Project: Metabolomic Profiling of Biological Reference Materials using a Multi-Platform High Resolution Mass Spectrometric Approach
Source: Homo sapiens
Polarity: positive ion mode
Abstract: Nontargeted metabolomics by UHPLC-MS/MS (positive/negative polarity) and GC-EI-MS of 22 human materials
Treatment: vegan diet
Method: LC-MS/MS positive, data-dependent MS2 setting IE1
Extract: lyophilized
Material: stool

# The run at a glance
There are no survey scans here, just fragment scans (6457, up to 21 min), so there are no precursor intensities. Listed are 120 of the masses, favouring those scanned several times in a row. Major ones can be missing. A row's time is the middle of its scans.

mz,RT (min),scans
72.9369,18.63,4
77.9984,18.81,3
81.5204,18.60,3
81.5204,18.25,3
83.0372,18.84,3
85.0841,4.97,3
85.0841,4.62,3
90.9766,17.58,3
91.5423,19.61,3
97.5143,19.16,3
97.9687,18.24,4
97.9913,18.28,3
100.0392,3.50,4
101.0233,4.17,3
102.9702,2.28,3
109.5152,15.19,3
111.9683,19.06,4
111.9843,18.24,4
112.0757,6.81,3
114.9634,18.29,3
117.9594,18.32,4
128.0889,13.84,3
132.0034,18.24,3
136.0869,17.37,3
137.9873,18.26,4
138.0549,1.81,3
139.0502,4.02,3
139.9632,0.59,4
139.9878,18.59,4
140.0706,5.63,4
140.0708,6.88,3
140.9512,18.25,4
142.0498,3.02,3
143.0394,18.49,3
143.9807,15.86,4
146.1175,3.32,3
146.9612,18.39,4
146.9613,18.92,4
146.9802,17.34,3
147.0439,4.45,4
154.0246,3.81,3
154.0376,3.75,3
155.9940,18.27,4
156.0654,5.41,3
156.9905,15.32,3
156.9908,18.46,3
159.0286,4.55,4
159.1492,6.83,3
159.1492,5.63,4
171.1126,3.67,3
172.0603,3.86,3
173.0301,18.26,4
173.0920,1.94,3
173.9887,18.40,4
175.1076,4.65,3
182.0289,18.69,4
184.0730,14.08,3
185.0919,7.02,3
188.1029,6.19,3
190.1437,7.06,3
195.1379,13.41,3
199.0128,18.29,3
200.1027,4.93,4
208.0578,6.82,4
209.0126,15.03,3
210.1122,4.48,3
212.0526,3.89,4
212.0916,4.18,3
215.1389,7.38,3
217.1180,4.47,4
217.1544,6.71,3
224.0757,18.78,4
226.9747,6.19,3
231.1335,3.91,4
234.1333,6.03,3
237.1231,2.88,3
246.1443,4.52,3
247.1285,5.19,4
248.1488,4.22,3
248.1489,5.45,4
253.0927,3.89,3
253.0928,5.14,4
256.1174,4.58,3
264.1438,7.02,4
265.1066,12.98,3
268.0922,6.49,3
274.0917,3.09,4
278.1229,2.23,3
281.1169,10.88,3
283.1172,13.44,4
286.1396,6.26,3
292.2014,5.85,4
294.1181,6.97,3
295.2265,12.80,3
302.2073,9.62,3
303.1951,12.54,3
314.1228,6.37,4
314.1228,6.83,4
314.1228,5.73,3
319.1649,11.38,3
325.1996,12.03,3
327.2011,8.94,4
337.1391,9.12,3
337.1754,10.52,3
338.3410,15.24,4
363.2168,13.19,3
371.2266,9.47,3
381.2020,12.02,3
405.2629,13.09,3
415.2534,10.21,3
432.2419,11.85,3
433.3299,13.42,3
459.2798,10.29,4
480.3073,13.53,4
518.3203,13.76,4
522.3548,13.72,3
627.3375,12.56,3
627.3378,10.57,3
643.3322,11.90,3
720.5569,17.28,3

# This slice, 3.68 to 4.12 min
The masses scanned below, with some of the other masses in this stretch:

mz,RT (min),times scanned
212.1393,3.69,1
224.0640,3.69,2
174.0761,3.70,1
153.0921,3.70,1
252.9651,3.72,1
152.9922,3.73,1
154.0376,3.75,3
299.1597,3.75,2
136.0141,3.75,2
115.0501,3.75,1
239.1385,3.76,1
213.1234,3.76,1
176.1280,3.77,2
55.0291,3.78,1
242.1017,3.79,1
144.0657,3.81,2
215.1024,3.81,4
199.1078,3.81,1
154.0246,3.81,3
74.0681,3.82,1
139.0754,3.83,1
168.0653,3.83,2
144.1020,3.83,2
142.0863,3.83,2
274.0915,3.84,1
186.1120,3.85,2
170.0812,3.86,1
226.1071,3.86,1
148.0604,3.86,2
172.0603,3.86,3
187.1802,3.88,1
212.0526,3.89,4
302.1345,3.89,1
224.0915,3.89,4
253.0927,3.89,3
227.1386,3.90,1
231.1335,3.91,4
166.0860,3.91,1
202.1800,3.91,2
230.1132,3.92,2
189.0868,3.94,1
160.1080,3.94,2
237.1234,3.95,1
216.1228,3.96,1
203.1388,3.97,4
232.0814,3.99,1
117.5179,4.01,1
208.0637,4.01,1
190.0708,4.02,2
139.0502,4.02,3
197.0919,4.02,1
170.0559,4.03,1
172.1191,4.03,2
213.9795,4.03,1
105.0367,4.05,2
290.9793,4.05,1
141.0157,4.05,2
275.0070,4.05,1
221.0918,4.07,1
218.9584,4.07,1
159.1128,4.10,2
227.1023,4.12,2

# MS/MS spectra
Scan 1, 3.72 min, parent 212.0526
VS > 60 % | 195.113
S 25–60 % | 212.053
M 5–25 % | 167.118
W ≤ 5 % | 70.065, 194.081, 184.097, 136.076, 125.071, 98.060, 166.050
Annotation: The ion is C7H11NNaO5+. Some main peaks are unassigned, so the spectrum may be mixed.

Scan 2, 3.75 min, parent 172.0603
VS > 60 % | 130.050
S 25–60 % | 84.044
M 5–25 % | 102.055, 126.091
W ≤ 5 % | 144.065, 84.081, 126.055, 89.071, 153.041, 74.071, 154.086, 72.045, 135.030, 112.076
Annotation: [M+H-H2O]+ of C7H11NO5; best candidate, uncertain: N-acetyl-dl-glutamic acid, CC(=O)NC(CCC(=O)O)C(=O)O. Class: Carboxylic acids and derivatives.
Fragment ions: m/z 130.050 C5H8NO3+ | m/z 102.055 C4H8NO2+ | m/z 84.044 C4H6NO+
Ranked candidates for C7H11NO5 [M+H-H2O]+: 0.65 N-acetyl-dl-glutamic acid, CC(=O)NC(CCC(=O)O)C(=O)O | 0.35 other

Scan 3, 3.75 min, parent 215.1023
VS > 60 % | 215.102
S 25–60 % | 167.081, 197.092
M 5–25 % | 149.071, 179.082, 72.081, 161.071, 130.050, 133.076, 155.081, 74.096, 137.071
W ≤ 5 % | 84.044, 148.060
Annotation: Likely formula C9H14N2O4 ([M+H]+, ion C9H15N2O4+).
Fragment ions: m/z 215.102 C9H15N2O4+ precursor | m/z 197.092 C9H13N2O3+ | m/z 179.082 C9H11N2O2+ | m/z 167.081 C8H11N2O2+ | m/z 161.071 C9H9N2O+ | m/z 155.081 C7H11N2O2+ | m/z 149.071 C8H9N2O+ | m/z 148.060 C5H10NO4+ | m/z 137.071 C7H9N2O+ | m/z 133.076 C8H9N2+ | m/z 130.050 C5H8NO3+ | m/z 84.044 C4H6NO+ | m/z 74.096 C4H12N+ | m/z 72.081 C4H10N+

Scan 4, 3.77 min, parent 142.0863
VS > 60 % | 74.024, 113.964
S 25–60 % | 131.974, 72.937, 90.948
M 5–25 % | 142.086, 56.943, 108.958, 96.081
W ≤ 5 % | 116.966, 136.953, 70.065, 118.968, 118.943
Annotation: Best ion formula, uncertain: C7H12NO2+. Some main peaks are unassigned, so the spectrum may be mixed.

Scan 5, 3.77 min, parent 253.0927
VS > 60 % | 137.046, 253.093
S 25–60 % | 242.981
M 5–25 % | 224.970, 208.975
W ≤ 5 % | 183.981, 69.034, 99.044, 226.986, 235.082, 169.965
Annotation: Likely formula C10H12N4O4 ([M+H]+, ion C10H13N4O4+).
Fragment ions: m/z 253.093 C10H13N4O4+ precursor | m/z 137.046 C5H5N4O+
Ranked candidates for C10H12N4O4 [M+H]+: 0.10 O=c1[nH]cnc2c1ncn2C1COC(CO)C1O | 0.04 Deoxyinosine, O=c1[nH]cnc2c1ncn2C1CC(O)C(CO)O1 | 0.86 other

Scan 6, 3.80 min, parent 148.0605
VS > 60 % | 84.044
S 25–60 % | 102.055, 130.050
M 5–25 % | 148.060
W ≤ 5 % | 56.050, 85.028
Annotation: glutamic acid, C5H9NO4, [M+H]+, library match (level 2). SMILES OC(=O)CCC(N)C(=O)O. Class: Carboxylic acids and derivatives.
Fragment ions: m/z 148.060 C5H10NO4+ precursor | m/z 130.050 C5H8NO3+ | m/z 102.055 C4H8NO2+ | m/z 85.028 C4H5O2+ | m/z 84.044 C4H6NO+ | m/z 56.050 C3H6N+

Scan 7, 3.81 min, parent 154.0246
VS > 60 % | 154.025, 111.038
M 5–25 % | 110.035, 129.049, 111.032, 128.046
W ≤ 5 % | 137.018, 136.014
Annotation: Best ion formula, uncertain: C5H4N3O3+. The call may need more than this one scan.

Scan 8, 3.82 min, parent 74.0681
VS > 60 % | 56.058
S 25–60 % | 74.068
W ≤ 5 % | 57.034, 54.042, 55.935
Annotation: The ion is C4H9O+. The selected precursor is its M+1 isotope peak.

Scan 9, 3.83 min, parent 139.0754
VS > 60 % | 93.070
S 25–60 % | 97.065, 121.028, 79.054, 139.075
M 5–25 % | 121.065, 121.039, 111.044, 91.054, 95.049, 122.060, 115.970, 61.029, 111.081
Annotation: Likely formula C8H10O2 ([M+H]+, ion C8H11O2+).
Fragment ions: m/z 139.075 C8H11O2+ precursor | m/z 121.065 C8H9O+ | m/z 111.081 C7H11O+ | m/z 111.044 C6H7O2+ | m/z 97.065 C6H9O+ | m/z 95.049 C6H7O+ | m/z 93.070 C7H9+ | m/z 91.054 C7H7+ | m/z 79.054 C6H7+ | m/z 61.029 C2H5O2+

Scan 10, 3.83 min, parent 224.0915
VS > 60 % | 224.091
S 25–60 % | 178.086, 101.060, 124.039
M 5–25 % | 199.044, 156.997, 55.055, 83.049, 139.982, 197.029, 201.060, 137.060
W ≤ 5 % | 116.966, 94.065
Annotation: Likely formula C11H14NO4 ([M]+, ion C11H14NO4+).
Fragment ions: m/z 224.091 C11H14NO4+ precursor | m/z 178.086 C10H12NO2+ | m/z 137.060 C8H9O2+ | m/z 124.039 C6H6NO2+ | m/z 101.060 C5H9O2+ | m/z 94.065 C6H8N+ | m/z 83.049 C5H7O+ | m/z 55.055 C4H7+
Ranked candidates for C11H14NO4 [M]+: 0.20 O=C(O)CCCC[n+]1cccc(C(=O)O)c1 (in silico) | 0.80 other

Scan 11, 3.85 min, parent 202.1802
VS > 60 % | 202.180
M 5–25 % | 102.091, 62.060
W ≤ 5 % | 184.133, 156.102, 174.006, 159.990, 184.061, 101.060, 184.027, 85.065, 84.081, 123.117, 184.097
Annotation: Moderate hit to 4-Hydroxy-1-(2-hydroxyethyl)-2,2,6,6-tetramethylpiperidine, CC1(C)CC(O)CC(C)(C)N1CCO; C11H23NO2 as [M+H]+. The formula is firmer than the structure.
Fragment ions: m/z 202.180 C11H24NO2+ precursor | m/z 123.117 C9H15+ | m/z 102.091 C5H12NO+ | m/z 85.065 C5H9O+ | m/z 84.081 C5H10N+ | m/z 62.060 C2H8NO+

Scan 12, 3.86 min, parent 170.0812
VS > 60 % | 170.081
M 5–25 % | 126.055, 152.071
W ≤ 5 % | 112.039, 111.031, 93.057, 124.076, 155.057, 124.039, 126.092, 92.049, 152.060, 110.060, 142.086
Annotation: Likely formula C8H11NO3 ([M+H]+, ion C8H12NO3+).
Fragment ions: m/z 170.081 C8H12NO3+ precursor | m/z 152.071 C8H10NO2+ | m/z 142.086 C7H12NO2+ | m/z 126.092 C7H12NO+ | m/z 126.055 C6H8NO2+ | m/z 124.076 C7H10NO+ | m/z 124.039 C6H6NO2+ | m/z 112.039 C5H6NO2+ | m/z 111.031 C5H5NO2+• | m/z 110.060 C6H8NO+ | m/z 93.057 C6H7N+• | m/z 92.049 C6H6N+
Ranked candidates: 0.16 3-hydroxy-2-(1-hydroxyethyl)-1-methylpyridin-4-one, CC(O)c1c(O)c(=O)ccn1C as [M+H]+ | 0.07 1-(2-hydroxyethyl)-3-methoxypyridin-2-one, COc1cccn(CCO)c1=O as [M+H]+ | 0.05 1-(2-hydroxyethyl)-2-methylpyridin-1-ium-3,4-diol, Cc1c(O)c(O)cc[n+]1CCO as [M+H]+ | 0.72 other

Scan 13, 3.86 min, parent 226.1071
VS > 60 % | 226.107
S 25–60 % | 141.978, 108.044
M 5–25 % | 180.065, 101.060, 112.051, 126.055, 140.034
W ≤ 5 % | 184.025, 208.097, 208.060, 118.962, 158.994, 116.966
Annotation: Best ion formula, uncertain: C11H16NO4+.
Fragment ions: m/z 226.107 C11H16NO4+ precursor | m/z 208.097 C11H14NO3+ | m/z 180.065 C9H10NO3+ | m/z 140.034 C6H6NO3+ | m/z 126.055 C6H8NO2+ | m/z 108.044 C6H6NO+ | m/z 101.060 C5H9O2+

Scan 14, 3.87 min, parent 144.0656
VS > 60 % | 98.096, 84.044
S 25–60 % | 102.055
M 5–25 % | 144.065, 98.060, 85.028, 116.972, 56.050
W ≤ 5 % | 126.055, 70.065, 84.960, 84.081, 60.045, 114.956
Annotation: The ion is C6H10NO3+.
Fragment ions: m/z 144.065 C6H10NO3+ precursor | m/z 126.055 C6H8NO2+ | m/z 102.055 C4H8NO2+ | m/z 98.060 C5H8NO+ | m/z 85.028 C4H5O2+ | m/z 84.044 C4H6NO+ | m/z 56.050 C3H6N+

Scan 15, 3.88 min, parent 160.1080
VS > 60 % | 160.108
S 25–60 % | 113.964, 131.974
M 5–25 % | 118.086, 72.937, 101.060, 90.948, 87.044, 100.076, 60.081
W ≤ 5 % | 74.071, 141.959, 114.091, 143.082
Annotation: Likely formula C6H13N3O2 ([M+H]+, ion C6H14N3O2+).

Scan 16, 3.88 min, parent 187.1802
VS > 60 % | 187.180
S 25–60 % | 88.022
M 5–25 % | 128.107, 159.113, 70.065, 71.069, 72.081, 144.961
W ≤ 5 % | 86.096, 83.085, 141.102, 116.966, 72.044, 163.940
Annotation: The ion is C10H23N2O+.

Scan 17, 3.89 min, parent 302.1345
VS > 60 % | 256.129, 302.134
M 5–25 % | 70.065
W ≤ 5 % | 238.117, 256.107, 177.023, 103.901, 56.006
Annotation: Likely formula C12H19N3O6 ([M+H]+, ion C12H20N3O6+). Class: Carboxylic acids and derivatives.
Fragment ions: m/z 302.134 C12H20N3O6+ precursor | m/z 256.129 C11H18N3O4+ | m/z 70.065 C4H8N+

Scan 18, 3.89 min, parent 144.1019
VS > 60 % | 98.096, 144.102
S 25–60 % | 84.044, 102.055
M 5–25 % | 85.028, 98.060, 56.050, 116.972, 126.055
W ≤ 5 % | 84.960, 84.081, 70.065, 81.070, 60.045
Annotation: The ion is C7H14NO2+.
Fragment ions: m/z 144.102 C7H14NO2+ precursor | m/z 102.055 C4H8NO2+ | m/z 98.096 C6H12N+ | m/z 98.060 C5H8NO+ | m/z 85.028 C4H5O2+ | m/z 84.044 C4H6NO+ | m/z 56.050 C3H6N+

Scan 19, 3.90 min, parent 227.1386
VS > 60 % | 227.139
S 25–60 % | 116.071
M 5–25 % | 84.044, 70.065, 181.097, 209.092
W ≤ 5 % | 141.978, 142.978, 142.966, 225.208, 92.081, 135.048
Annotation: Likely formula C11H18N2O3 ([M+H]+, ion C11H19N2O3+). Class: Carboxylic acids and derivatives.
Fragment ions: m/z 227.139 C11H19N2O3+ precursor | m/z 181.097 C9H13N2O2+ | m/z 116.071 C5H10NO2+ | m/z 84.044 C4H6NO+ | m/z 70.065 C4H8N+

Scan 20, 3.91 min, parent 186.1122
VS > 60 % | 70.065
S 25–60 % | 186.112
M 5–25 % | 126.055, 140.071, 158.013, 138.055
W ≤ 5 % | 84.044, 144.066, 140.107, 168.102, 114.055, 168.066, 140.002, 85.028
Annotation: The ion is C9H16NO3+.
Fragment ions: m/z 186.112 C9H16NO3+ precursor | m/z 168.102 C9H14NO2+ | m/z 144.066 C6H10NO3+ | m/z 140.107 C8H14NO+ | m/z 140.071 C7H10NO2+ | m/z 138.055 C7H8NO2+ | m/z 126.055 C6H8NO2+ | m/z 84.044 C4H6NO+ | m/z 70.065 C4H8N+

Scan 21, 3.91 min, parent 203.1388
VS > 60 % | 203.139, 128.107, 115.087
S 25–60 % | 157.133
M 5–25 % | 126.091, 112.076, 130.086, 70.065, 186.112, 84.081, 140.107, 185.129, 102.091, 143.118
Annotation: Likely formula C9H18N2O3 ([M+H]+, ion C9H19N2O3+). Class: Carboxylic acids and derivatives.
Fragment ions: m/z 203.139 C9H19N2O3+ precursor | m/z 186.112 C9H16NO3+ | m/z 185.129 C9H17N2O2+ | m/z 157.133 C8H17N2O+ | m/z 143.118 C7H15N2O+ | m/z 140.107 C8H14NO+ | m/z 130.086 C6H12NO2+ | m/z 128.107 C7H14NO+ | m/z 126.091 C7H12NO+ | m/z 115.087 C5H11N2O+ | m/z 112.076 C6H10NO+ | m/z 102.091 C5H12NO+ | m/z 84.081 C5H10N+ | m/z 70.065 C4H8N+

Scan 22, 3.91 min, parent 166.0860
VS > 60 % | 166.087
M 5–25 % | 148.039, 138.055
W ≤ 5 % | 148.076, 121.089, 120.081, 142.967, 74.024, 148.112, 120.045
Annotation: Likely formula C9H11NO2 ([M+H]+, ion C9H12NO2+).

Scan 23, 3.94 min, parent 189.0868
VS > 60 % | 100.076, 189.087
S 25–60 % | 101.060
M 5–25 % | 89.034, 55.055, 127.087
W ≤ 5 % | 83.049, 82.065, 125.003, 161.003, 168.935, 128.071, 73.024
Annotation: Likely formula C7H12N2O4 ([M+H]+, ion C7H13N2O4+). Class: Carboxylic acids and derivatives.
Fragment ions: m/z 189.087 C7H13N2O4+ precursor | m/z 127.087 C6H11N2O+ | m/z 101.060 C5H9O2+ | m/z 100.076 C5H10NO+ | m/z 89.034 C2H5N2O2+ | m/z 83.049 C5H7O+ | m/z 55.055 C4H7+

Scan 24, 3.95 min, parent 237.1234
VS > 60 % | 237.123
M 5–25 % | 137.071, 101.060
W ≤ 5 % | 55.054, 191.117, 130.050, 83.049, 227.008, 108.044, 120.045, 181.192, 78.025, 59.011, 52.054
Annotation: The ion is C12H17N2O3+.
Fragment ions: m/z 237.123 C12H17N2O3+ precursor | m/z 191.117 C11H15N2O+ | m/z 137.071 C7H9N2O+ | m/z 130.050 C5H8NO3+ | m/z 120.045 C7H6NO+ | m/z 108.044 C6H6NO+ | m/z 101.060 C5H9O2+ | m/z 83.049 C5H7O+ | m/z 55.054 C4H7+

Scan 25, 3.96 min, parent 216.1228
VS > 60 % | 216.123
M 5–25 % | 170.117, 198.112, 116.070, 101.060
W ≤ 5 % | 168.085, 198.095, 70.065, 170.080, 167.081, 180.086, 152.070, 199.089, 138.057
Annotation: Likely formula C10H17NO4 ([M+H]+, ion C10H18NO4+). Class: Carboxylic acids and derivatives.
Fragment ions: m/z 216.123 C10H18NO4+ precursor | m/z 198.112 C10H16NO3+ | m/z 170.117 C9H16NO2+ | m/z 170.080 C8H12NO3+ | m/z 152.070 C8H10NO2+ | m/z 116.070 C5H10NO2+ | m/z 101.060 C5H9O2+ | m/z 70.065 C4H8N+
Ranked candidates for C10H17NO4 [M+H]+: 0.14 CC(C)C(C(=O)O)N1CCCC1C(=O)O | 0.04 O=C(O)CCCCN1CCCC1C(=O)O (in silico) | 0.82 other

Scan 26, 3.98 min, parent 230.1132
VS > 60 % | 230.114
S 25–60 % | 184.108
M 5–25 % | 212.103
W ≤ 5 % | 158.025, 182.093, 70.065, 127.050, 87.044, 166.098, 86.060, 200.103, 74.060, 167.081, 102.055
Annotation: Likely formula C9H15N3O4 ([M+H]+, ion C9H16N3O4+). Class: Carboxylic acids and derivatives.
Fragment ions: m/z 230.114 C9H16N3O4+ precursor | m/z 212.103 C9H14N3O3+ | m/z 184.108 C8H14N3O2+ | m/z 182.093 C8H12N3O2+ | m/z 166.098 C8H12N3O+ | m/z 127.050 C5H7N2O2+ | m/z 87.044 C4H7O2+ | m/z 86.060 C4H8NO+ | m/z 70.065 C4H8N+

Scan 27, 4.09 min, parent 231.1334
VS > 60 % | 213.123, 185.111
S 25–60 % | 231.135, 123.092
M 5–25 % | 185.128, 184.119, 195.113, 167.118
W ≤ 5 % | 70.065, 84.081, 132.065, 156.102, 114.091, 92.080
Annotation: Likely formula C10H18N2O4 ([M+H]+, ion C10H19N2O4+). Class: Carboxylic acids and derivatives.
Fragment ions: m/z 231.135 C10H19N2O4+ precursor | m/z 213.123 C10H17N2O3+ | m/z 195.113 C10H15N2O2+ | m/z 185.128 C9H17N2O2+ | m/z 167.118 C9H15N2O+ | m/z 123.092 C7H11N2+ | m/z 70.065 C4H8N+

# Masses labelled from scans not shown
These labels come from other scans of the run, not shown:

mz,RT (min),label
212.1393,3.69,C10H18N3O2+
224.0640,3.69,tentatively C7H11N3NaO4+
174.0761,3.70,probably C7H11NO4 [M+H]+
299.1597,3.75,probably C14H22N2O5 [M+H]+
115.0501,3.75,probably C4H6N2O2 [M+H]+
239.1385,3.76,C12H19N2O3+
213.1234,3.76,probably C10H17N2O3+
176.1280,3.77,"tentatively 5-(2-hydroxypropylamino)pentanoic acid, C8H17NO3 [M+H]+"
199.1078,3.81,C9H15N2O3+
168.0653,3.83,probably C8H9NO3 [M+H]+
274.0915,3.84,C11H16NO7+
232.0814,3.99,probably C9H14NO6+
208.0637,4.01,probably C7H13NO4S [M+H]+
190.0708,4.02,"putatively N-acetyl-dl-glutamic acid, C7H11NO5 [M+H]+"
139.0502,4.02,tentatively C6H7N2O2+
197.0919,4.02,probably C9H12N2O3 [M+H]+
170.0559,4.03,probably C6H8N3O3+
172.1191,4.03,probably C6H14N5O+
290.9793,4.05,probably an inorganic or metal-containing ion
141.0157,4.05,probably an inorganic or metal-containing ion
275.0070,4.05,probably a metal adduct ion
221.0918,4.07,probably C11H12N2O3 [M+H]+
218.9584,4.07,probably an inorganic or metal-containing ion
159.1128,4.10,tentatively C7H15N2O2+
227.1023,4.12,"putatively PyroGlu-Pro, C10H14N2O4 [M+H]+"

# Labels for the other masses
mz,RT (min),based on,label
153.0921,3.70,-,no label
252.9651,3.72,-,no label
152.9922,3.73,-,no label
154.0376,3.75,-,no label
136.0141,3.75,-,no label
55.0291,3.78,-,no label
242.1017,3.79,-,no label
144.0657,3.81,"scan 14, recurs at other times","C6H10NO3+ (perhaps background, or a peak's tail)"
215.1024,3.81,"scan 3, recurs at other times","probably C9H14N2O4 [M+H]+ (perhaps background, or a peak's tail)"
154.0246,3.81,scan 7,tentatively C5H4N3O3+
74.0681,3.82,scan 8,perhaps an isotope peak of C4H9O+
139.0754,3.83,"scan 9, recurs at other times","probably C8H10O2 [M+H]+ (perhaps background, or a peak's tail)"
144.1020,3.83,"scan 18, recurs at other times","C7H14NO2+ (perhaps background, or a peak's tail)"
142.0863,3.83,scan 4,tentatively C7H12NO2+ (the spectrum may be mixed)
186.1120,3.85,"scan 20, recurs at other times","C9H16NO3+ (perhaps background, or a peak's tail)"
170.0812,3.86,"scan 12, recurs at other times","probably C8H11NO3 [M+H]+ (perhaps background, or a peak's tail)"
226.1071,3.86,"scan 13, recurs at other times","tentatively C11H16NO4+ (perhaps background, or a peak's tail)"
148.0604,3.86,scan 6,"putatively glutamic acid, C5H9NO4 [M+H]+"
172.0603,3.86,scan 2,"tentatively N-acetyl-dl-glutamic acid, C7H11NO5 [M+H-H2O]+"
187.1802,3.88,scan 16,probably C10H23N2O+
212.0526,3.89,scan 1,probably C7H11NNaO5+ (the spectrum may be mixed)
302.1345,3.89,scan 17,probably C12H19N3O6 [M+H]+
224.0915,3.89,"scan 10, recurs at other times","probably C11H14NO4 [M]+ (perhaps background, or a peak's tail)"
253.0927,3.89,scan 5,probably C10H12N4O4 [M+H]+
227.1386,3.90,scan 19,probably C11H18N2O3 [M+H]+
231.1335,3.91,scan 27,probably C10H18N2O4 [M+H]+
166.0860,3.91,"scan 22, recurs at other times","probably C9H11NO2 [M+H]+ (perhaps background, or a peak's tail)"
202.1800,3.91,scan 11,"tentatively 4-Hydroxy-1-(2-hydroxyethyl)-2,2,6,6-tetramethylpiperidine or an isomer, C11H23NO2 [M+H]+, usually a lab contaminant"
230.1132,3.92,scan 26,probably C9H15N3O4 [M+H]+
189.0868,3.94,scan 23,probably C7H12N2O4 [M+H]+
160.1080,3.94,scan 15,probably C6H13N3O2 [M+H]+
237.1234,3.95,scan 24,C12H17N2O3+
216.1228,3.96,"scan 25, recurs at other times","probably C10H17NO4 [M+H]+ (perhaps background, or a peak's tail)"
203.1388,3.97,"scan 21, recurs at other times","probably C9H18N2O3 [M+H]+ (perhaps background, or a peak's tail)"
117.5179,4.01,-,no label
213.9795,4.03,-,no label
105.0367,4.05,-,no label